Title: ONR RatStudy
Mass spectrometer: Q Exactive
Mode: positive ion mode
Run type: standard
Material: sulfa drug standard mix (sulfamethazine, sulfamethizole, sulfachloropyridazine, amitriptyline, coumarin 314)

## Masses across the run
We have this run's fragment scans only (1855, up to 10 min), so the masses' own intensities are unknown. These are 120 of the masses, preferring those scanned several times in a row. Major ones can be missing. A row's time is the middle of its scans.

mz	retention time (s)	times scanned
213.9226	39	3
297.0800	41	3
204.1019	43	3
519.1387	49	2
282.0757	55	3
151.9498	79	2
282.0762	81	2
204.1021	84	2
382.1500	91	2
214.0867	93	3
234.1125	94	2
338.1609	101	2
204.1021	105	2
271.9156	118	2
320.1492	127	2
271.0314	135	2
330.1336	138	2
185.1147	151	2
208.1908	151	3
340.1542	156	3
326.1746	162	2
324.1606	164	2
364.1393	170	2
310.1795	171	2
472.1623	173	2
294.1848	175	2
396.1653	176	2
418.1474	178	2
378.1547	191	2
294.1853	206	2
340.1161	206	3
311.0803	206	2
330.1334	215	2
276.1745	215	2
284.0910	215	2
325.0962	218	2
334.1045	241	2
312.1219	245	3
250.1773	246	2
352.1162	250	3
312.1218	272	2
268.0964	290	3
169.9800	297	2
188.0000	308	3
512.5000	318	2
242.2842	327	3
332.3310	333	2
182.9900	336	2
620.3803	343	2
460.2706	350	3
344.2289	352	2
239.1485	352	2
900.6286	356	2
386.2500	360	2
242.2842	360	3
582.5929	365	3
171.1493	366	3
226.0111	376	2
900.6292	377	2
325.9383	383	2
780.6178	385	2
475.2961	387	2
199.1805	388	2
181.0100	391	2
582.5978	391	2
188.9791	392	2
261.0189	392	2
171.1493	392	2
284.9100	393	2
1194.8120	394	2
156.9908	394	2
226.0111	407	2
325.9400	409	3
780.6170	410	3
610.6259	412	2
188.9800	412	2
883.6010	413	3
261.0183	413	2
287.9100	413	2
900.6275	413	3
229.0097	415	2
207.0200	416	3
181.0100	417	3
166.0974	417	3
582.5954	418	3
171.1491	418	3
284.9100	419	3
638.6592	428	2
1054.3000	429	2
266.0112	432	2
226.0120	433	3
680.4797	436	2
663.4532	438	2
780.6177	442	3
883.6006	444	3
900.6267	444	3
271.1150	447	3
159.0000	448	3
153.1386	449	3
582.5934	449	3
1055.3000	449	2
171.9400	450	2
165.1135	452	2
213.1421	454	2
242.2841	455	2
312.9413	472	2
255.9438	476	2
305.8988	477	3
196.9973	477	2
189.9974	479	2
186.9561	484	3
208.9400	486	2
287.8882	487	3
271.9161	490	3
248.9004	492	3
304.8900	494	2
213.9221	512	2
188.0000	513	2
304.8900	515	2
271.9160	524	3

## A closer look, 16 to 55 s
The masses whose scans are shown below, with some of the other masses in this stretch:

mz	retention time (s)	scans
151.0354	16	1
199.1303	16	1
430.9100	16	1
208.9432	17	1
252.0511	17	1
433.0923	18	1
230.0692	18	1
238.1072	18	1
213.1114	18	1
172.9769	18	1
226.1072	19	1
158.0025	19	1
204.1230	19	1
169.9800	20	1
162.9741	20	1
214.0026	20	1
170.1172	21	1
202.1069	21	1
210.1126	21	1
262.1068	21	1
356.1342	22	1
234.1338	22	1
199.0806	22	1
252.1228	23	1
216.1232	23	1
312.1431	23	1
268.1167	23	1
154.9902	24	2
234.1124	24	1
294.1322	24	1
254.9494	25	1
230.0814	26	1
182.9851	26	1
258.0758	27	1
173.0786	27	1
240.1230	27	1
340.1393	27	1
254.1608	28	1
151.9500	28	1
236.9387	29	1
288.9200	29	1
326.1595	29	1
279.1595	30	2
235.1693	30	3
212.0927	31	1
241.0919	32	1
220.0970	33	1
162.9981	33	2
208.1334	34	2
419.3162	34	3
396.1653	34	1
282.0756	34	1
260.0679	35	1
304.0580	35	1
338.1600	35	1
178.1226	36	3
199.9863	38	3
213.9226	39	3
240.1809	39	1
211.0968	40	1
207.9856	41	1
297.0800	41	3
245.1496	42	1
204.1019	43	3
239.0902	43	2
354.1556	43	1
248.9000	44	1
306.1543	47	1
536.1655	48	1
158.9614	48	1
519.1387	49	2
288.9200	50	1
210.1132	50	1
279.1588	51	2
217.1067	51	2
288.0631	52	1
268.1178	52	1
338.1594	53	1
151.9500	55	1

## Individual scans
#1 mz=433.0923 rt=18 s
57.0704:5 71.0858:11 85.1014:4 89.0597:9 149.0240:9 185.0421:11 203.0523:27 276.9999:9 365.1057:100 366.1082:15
Small ions: 89.0597 C4H9O2+, 71.0858 C5H11+. No formula scored well. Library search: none.

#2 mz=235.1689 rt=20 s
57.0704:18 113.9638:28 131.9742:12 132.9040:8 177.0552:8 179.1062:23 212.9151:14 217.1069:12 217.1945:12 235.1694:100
Tentative composition C15H23O2+.

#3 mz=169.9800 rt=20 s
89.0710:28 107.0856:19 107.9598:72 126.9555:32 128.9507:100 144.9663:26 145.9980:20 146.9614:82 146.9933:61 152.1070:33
No formula scored well. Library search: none.

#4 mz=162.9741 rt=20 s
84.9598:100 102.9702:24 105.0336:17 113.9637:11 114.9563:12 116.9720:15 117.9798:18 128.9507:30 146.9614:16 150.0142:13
Reads as inorganic or metal-containing ion. (p = 0.80)

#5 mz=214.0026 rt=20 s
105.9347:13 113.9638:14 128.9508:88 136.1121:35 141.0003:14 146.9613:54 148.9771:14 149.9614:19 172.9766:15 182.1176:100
Reads as inorganic or metal-containing ion. (p = 0.80)

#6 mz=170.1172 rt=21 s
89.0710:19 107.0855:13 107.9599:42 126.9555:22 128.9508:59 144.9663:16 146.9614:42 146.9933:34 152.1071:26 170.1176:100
Tentative composition C9H16NO2+. Some main peaks are unassigned, so the spectrum may be mixed.

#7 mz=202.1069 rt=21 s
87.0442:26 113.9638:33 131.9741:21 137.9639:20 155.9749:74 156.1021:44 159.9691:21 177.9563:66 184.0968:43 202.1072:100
C9H16NO4+; most likely C9H15NO4 as [M+H]+. No structure assigned. Some main peaks are unassigned, so the spectrum may be mixed.

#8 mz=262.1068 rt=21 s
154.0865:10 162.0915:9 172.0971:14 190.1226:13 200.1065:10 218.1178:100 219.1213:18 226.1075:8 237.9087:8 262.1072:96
C14H16NO4+; most likely C14H15NO4 as [M+H]+. No structure assigned. (p = 0.85).
Ranked candidates for C14H15NO4 [M+H]+: C=C1CCn2c1cc1c(c2=O)COC(=O)C1(O)CC, p=0.49; CCC1(C)C(=O)OCc2c1cc1n(c2=O)CCC1=O, p=0.06; not listed, p=0.45
Peaks: 262.1072 C14H16NO4+ precursor; 218.1178 C13H16NO2+ (loss of CO2); 200.1065 C13H14NO+ (loss of CH2O3); 190.1226 C12H16NO+ (loss of C2O3); 162.0915 C10H12NO+; 154.0865 C8H12NO2+

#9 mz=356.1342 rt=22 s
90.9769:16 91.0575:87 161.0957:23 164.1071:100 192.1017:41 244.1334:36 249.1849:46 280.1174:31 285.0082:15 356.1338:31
Tentative composition C14H23NNaO8+. This ion alone may not settle the call. (p = 0.73).
Peaks: 356.1338 C14H23NNaO8+ precursor; 192.1017 C11H14NO2+; 164.1071 C10H14NO+; 161.0957 C11H13O+

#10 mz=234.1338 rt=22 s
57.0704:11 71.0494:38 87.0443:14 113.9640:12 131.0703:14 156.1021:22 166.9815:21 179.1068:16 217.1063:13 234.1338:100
C10H20NO5+; most likely C10H19NO5 as [M+H]+. No structure assigned. (p = 0.75).
Peaks: 234.1338 C10H20NO5+ precursor; 217.1063 C10H17O5+ (loss of NH3); 156.1021 C8H14NO2+ (loss of C2H6O3); 131.0703 C6H11O3+; 87.0443 C4H7O2+; 71.0494 C4H7O+; 57.0704 C4H9+

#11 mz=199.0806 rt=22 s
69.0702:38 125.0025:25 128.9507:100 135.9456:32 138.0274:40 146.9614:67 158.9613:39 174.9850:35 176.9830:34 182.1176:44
Tentative composition C5H12N4NaO3+. Some main peaks are unassigned, so the spectrum may be mixed.

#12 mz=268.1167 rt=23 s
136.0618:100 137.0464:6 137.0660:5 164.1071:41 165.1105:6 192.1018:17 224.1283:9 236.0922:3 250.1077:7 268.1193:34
Composition C13H18NO5+; not identified further. This scan alone may not settle the call. (p = 0.93).
Ranked candidates for C13H17NO5 [M+H]+: dimethyl 2-[4-(dimethylamino)phenyl]-2-hydroxypropanedioate, COC(=O)C(O)(C(=O)OC)c1ccc(N(C)C)cc1, p=0.08; COC(=O)C(C)(Cc1cc(OC)cc(C)n1)C(=O)O, p=0.03; not listed, p=0.89
Peaks: 268.1193 C13H18NO5+ precursor; 250.1077 C13H16NO4+ (loss of H2O); 224.1283 C12H18NO3+ (loss of CO2); 192.1018 C11H14NO2+ (loss of C2H4O3); 164.1071 C10H14NO+; 136.0618 C4H10NO4+

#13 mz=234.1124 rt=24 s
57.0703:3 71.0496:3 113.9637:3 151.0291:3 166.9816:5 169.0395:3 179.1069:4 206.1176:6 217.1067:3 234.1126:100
C13H16NO3+; most likely C13H15NO3 as [M+H]+. No structure assigned.

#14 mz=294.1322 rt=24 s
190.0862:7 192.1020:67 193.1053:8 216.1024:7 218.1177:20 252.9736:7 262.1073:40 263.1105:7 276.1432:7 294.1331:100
Precursor loses CH4O to 262.1073. Ranked ion formulas (unconfirmed): C15H20NO5+ 0.64. The first would be C15H19NO5 as [M+H]+. Under C15H20NO5+: fragments: 262.1073 C14H16NO4+, 218.1177 C13H16NO2+, 216.1024 C13H14NO2+, 192.1020 C11H14NO2+, 190.0862 C11H12NO2+. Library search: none.

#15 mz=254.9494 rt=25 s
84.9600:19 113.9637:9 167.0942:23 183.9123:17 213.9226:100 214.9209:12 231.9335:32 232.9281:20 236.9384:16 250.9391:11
Reads as inorganic or metal-containing ion. (p = 0.80)

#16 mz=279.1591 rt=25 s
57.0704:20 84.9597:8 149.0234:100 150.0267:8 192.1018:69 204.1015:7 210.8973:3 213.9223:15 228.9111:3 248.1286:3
Tentative composition C16H23O4+. This scan alone may not settle the call. (p = 0.76).
Peaks: 149.0234 C8H5O3+; 57.0704 C4H9+

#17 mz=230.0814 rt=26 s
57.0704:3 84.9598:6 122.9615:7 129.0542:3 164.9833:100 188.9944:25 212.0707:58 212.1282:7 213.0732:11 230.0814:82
Composition C13H12NO3+; not identified further. This scan alone may not settle the call.

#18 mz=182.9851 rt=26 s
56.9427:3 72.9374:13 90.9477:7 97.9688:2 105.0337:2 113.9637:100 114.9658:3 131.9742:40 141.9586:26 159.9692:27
Reads as inorganic or metal-containing ion. (p = 0.80)

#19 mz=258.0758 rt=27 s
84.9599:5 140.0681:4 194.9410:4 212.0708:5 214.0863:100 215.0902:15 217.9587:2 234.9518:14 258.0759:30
Tentative composition C14H12NO4+. (p = 0.80).
Peaks: 258.0759 C14H12NO4+ precursor; 214.0863 C13H12NO2+ (loss of CO2); 212.0708 C13H10NO2+ (loss of CH2O2)

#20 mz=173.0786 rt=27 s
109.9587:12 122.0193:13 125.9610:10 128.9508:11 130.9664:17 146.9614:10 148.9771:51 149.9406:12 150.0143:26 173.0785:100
Tentative composition C6H14NaO4+. This spectrum alone may not be enough to confirm it. Some main peaks are unassigned, so the spectrum may be mixed.

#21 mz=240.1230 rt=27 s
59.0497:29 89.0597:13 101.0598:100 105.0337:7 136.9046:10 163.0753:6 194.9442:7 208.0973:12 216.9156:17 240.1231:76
Tentative composition C12H18NO4+. (p = 0.61).
Peaks: 240.1231 C12H18NO4+ precursor; 208.0973 C11H14NO3+ (loss of CH4O); 163.0753 C10H11O2+ (loss of C2H7NO2); 105.0337 C7H5O+; 101.0598 C5H9O2+; 89.0597 C4H9O2+; 59.0497 C3H7O+

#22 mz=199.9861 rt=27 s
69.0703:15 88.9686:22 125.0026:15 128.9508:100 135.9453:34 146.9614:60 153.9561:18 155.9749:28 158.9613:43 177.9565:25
Reads as inorganic or metal-containing ion. (p = 0.80)

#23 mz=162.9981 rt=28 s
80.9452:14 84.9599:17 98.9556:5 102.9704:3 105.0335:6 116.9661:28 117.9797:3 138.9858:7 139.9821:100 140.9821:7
Reads as inorganic or metal-containing ion. (p = 0.80)

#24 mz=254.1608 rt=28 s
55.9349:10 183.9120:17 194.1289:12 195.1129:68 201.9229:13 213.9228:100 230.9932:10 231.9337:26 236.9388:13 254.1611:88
Tentative composition C11H20N5O2+. Some main peaks are unassigned, so the spectrum may be mixed.

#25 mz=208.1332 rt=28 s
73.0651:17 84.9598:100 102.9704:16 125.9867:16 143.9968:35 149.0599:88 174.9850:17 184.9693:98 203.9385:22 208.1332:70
Tentative composition C12H18NO2+. This spectrum alone may not be enough to confirm it. Some main peaks are unassigned, so the spectrum may be mixed.

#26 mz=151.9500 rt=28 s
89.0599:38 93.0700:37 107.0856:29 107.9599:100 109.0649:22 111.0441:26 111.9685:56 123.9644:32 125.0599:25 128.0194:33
Precursor loses CO2 to 107.9599. No formula scored well. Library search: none.

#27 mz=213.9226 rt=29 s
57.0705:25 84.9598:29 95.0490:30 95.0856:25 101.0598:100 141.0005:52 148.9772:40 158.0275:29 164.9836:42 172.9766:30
Reads as inorganic or metal-containing ion. This scan alone may not settle the call. (p = 0.78)

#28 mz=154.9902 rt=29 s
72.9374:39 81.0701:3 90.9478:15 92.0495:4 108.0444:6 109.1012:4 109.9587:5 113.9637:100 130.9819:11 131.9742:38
Reads as inorganic or metal-containing ion. (p = 0.80)

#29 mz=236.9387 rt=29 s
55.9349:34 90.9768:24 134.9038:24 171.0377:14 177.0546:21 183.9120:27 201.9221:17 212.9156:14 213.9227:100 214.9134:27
Reads as inorganic or metal-containing ion. (p = 0.80)

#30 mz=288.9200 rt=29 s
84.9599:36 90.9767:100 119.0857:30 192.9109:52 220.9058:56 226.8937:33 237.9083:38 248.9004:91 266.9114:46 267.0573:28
Reads as inorganic or metal-containing ion. (p = 0.80)

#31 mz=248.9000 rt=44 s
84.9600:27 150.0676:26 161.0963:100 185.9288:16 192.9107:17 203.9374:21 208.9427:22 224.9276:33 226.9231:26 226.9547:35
Reads as inorganic or metal-containing ion. (p = 0.80)

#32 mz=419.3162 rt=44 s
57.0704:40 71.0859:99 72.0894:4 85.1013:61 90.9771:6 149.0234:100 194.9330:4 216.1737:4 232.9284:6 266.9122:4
C26H43O4+; most likely C26H42O4 as [M+H]+. No structure assigned. (p = 0.97). Likely class: Benzene and substituted derivatives.
Peaks: 149.0234 C8H5O3+; 85.1013 C6H13+; 71.0859 C5H11+; 57.0704 C4H9+

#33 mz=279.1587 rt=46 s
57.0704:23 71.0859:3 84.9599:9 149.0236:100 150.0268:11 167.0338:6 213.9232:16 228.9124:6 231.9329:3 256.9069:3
C16H23O4+; most likely C16H22O4 as [M+H]+. No structure assigned. (p = 0.76). Likely class: Benzene and substituted derivatives. This scan alone may not settle the call.
Ranked candidates for C16H22O4 [M+H]+: Octyl hydrogen phthalate, CCCCCCCCOC(=O)c1ccccc1C(=O)O, p=0.09; Diisobutyl phthalate, CC(C)COC(=O)c1ccccc1C(=O)OCC(C)C, p=0.07; Dibutyl phthalate, CCCCOC(=O)c1ccccc1C(=O)OCCCC, p=0.04; not listed, p=0.80
Peaks: 167.0338 C8H7O4+; 149.0236 C8H5O3+; 57.0704 C4H9+

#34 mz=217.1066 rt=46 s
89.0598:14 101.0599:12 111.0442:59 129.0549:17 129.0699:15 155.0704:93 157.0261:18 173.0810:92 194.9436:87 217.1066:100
Tentatively Lactone G (AA-DEG), O=C1CCCCC(=O)OCCOCCO1 or a related isomer (C10H16O5, [M+H]+). (p = 0.59).
Ranked candidates for C10H16O5 [M+H]+: Lactone G (AA-DEG), O=C1CCCCC(=O)OCCOCCO1, p=0.37; not listed, p=0.63
Peaks: 217.1066 C10H17O5+ precursor; 173.0810 C8H13O4+ (loss of C2H4O); 155.0704 C8H11O3+ (loss of C2H6O2); 129.0549 C6H9O3+ (loss of C4H8O2); 111.0442 C6H7O2+; 101.0599 C5H9O2+; 89.0598 C4H9O2+

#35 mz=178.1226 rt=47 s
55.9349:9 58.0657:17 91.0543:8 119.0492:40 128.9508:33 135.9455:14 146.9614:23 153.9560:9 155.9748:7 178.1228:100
Tentatively trimethyl(phenacyl)azanium, C[N+](C)(C)CC(=O)c1ccccc1 or a related isomer (C11H16NO, [M]+).

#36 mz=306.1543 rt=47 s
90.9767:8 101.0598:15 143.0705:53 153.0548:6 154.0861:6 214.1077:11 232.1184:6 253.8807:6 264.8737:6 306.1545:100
Ranked ion formulas (unconfirmed): C13H24NO7+ 0.16. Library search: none.

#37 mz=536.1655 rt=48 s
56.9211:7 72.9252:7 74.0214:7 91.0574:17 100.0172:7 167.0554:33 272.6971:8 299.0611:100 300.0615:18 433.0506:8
Reads as siloxane background ion. (p = 0.95)

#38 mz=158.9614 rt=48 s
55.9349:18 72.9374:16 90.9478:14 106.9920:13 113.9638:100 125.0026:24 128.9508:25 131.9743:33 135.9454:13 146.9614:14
Reads as salt cluster ion. (p = 0.80)

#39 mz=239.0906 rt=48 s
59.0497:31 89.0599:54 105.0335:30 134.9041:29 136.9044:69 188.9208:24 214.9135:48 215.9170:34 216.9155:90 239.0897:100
Tentative composition C10H16NaO5+. This ion alone may not settle the call. Some main peaks are unassigned, so the spectrum may be mixed.

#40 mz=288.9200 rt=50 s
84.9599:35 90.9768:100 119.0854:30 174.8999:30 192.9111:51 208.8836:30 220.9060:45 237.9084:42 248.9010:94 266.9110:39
Reads as inorganic or metal-containing ion. (p = 0.80)

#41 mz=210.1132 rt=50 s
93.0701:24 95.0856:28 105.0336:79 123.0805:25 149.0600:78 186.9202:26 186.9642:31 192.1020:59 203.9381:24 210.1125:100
Tentatively N,N-bis(2-hydroxyethyl)benzamide, O=C(c1ccccc1)N(CCO)CCO or a related isomer (C11H15NO3, [M+H]+). (p = 0.50). Likely class: Benzene and substituted derivatives.
Ranked candidates for C11H15NO3 [M+H]+: N,N-bis(2-hydroxyethyl)benzamide, O=C(c1ccccc1)N(CCO)CCO, p=0.35; not listed, p=0.65
Peaks: 210.1125 C11H16NO3+ precursor; 192.1020 C11H14NO2+ (loss of H2O); 149.0600 C9H9O2+ (loss of C2H7NO); 123.0805 C8H11O+ (loss of C3H5NO2); 105.0336 C7H5O+; 95.0856 C7H11+; 93.0701 C7H9+

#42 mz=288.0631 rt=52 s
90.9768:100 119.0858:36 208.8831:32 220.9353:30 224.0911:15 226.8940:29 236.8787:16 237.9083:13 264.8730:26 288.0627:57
Tentative composition C13H15KNO4+. This ion alone may not settle the call. Some main peaks are unassigned, so the spectrum may be mixed.

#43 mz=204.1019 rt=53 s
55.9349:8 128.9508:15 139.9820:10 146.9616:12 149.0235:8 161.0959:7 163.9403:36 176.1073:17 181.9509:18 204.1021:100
Reads as inorganic or metal-containing ion. (p = 0.80)

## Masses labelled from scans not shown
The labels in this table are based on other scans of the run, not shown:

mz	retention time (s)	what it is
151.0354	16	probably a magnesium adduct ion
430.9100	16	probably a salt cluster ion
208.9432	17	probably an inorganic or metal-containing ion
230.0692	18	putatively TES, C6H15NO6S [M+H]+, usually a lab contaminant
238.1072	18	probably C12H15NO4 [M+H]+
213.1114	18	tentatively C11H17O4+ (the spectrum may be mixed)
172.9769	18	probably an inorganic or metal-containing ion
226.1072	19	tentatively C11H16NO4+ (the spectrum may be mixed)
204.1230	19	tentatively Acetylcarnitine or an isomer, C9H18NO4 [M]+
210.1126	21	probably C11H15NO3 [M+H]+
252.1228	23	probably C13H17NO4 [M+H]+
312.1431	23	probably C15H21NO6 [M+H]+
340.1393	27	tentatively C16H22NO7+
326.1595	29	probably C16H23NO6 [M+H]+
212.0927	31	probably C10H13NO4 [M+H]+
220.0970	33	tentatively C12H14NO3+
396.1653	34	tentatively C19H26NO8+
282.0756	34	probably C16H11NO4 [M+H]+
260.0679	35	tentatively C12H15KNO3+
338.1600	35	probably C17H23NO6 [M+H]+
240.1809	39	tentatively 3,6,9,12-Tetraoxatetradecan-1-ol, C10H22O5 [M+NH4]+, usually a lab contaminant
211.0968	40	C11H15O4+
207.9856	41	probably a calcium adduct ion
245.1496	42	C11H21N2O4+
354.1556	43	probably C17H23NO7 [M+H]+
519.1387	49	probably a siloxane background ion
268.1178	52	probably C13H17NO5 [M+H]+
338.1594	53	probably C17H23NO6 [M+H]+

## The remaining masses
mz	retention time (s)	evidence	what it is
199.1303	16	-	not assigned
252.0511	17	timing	probably [M+Na]+ of the molecule that gives 230.0692 (putatively TES), usually a lab contaminant
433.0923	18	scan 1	not assigned
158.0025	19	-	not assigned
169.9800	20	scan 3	not assigned
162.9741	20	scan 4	probably an inorganic or metal-containing ion
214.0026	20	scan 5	probably an inorganic or metal-containing ion
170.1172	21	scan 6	tentatively C9H16NO2+ (the spectrum may be mixed)
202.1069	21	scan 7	probably C9H15NO4 [M+H]+ (the spectrum may be mixed)
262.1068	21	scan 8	probably C14H15NO4 [M+H]+
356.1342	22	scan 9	tentatively C14H23NNaO8+
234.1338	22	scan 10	probably C10H19NO5 [M+H]+
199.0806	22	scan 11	tentatively C5H12N4NaO3+ (the spectrum may be mixed)
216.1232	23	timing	probably [M+H-H2O]+ of the molecule that gives 234.1338 (C10H19NO5)
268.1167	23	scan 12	probably C13H18NO5+
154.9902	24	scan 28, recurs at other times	probably an inorganic or metal-containing ion (perhaps background, or a peak's tail)
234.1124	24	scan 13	probably C13H15NO3 [M+H]+
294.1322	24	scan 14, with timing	probably [M+H-H2O]+ of the molecule that gives 312.1431 (C15H21NO6)
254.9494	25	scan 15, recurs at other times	probably an inorganic or metal-containing ion (perhaps background, or a peak's tail)
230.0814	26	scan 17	probably C13H12NO3+
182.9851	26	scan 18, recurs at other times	probably an inorganic or metal-containing ion (perhaps background, or a peak's tail)
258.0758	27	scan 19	tentatively C14H12NO4+
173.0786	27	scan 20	tentatively C6H14NaO4+ (the spectrum may be mixed)
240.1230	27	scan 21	tentatively C12H18NO4+
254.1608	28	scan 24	tentatively C11H20N5O2+ (the spectrum may be mixed)
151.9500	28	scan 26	not assigned
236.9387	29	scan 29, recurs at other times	probably an inorganic or metal-containing ion (perhaps background, or a peak's tail)
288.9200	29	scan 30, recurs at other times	probably an inorganic or metal-containing ion (perhaps background, or a peak's tail)
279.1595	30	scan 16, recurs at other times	tentatively C16H23O4+ (perhaps background, or a peak's tail)
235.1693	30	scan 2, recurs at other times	tentatively C15H23O2+ (perhaps background, or a peak's tail)
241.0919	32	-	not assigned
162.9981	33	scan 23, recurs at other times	probably an inorganic or metal-containing ion (perhaps background, or a peak's tail)
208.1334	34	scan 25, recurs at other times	tentatively C12H18NO2+ (the spectrum may be mixed) (perhaps background, or a peak's tail)
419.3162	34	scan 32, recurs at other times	probably C26H42O4 [M+H]+ (perhaps background, or a peak's tail)
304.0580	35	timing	probably [M+Na]+ of the molecule that gives 282.0756 (C16H11NO4)
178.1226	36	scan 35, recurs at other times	tentatively trimethyl(phenacyl)azanium or an isomer, C11H16NO [M]+ (perhaps background, or a peak's tail)
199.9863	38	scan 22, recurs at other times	probably an inorganic or metal-containing ion (perhaps background, or a peak's tail)
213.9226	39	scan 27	probably an inorganic or metal-containing ion
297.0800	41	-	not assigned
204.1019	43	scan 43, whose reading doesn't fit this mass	not assigned
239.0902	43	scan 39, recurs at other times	tentatively C10H16NaO5+ (the spectrum may be mixed) (perhaps background, or a peak's tail)
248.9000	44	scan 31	probably an inorganic or metal-containing ion
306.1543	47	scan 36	not assigned
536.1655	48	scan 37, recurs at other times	probably a siloxane background ion (perhaps background, or a peak's tail)
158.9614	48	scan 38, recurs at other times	probably a salt cluster ion (perhaps background, or a peak's tail)
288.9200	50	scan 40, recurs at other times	probably an inorganic or metal-containing ion (perhaps background, or a peak's tail)
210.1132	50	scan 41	tentatively N,N-bis(2-hydroxyethyl)benzamide or an isomer, C11H15NO3 [M+H]+, usually a lab contaminant
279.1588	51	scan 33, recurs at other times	probably C16H22O4 [M+H]+ (perhaps background, or a peak's tail)
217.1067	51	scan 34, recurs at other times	tentatively Lactone G (AA-DEG) or an isomer, C10H16O5 [M+H]+, usually a lab contaminant (perhaps background, or a peak's tail)
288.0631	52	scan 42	tentatively C13H15KNO4+ (the spectrum may be mixed)
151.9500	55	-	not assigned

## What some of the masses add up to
- At 18 s, 2 masses probably come from one molecule, putatively TES (C6H15NO6S), usually a lab contaminant: 230.0692 [M+H]+ and 252.0511 [M+Na]+.
- At 22 s, 2 masses probably come from one molecule, C10H19NO5: 234.1338 [M+H]+ and 216.1232 [M+H-H2O]+.
- At 23 s, 2 masses probably come from one molecule, C15H21NO6: 312.1431 [M+H]+ and 294.1322 [M+H-H2O]+.
- At 34 s, 2 masses probably come from one molecule, C16H11NO4: 282.0756 [M+H]+ and 304.0580 [M+Na]+.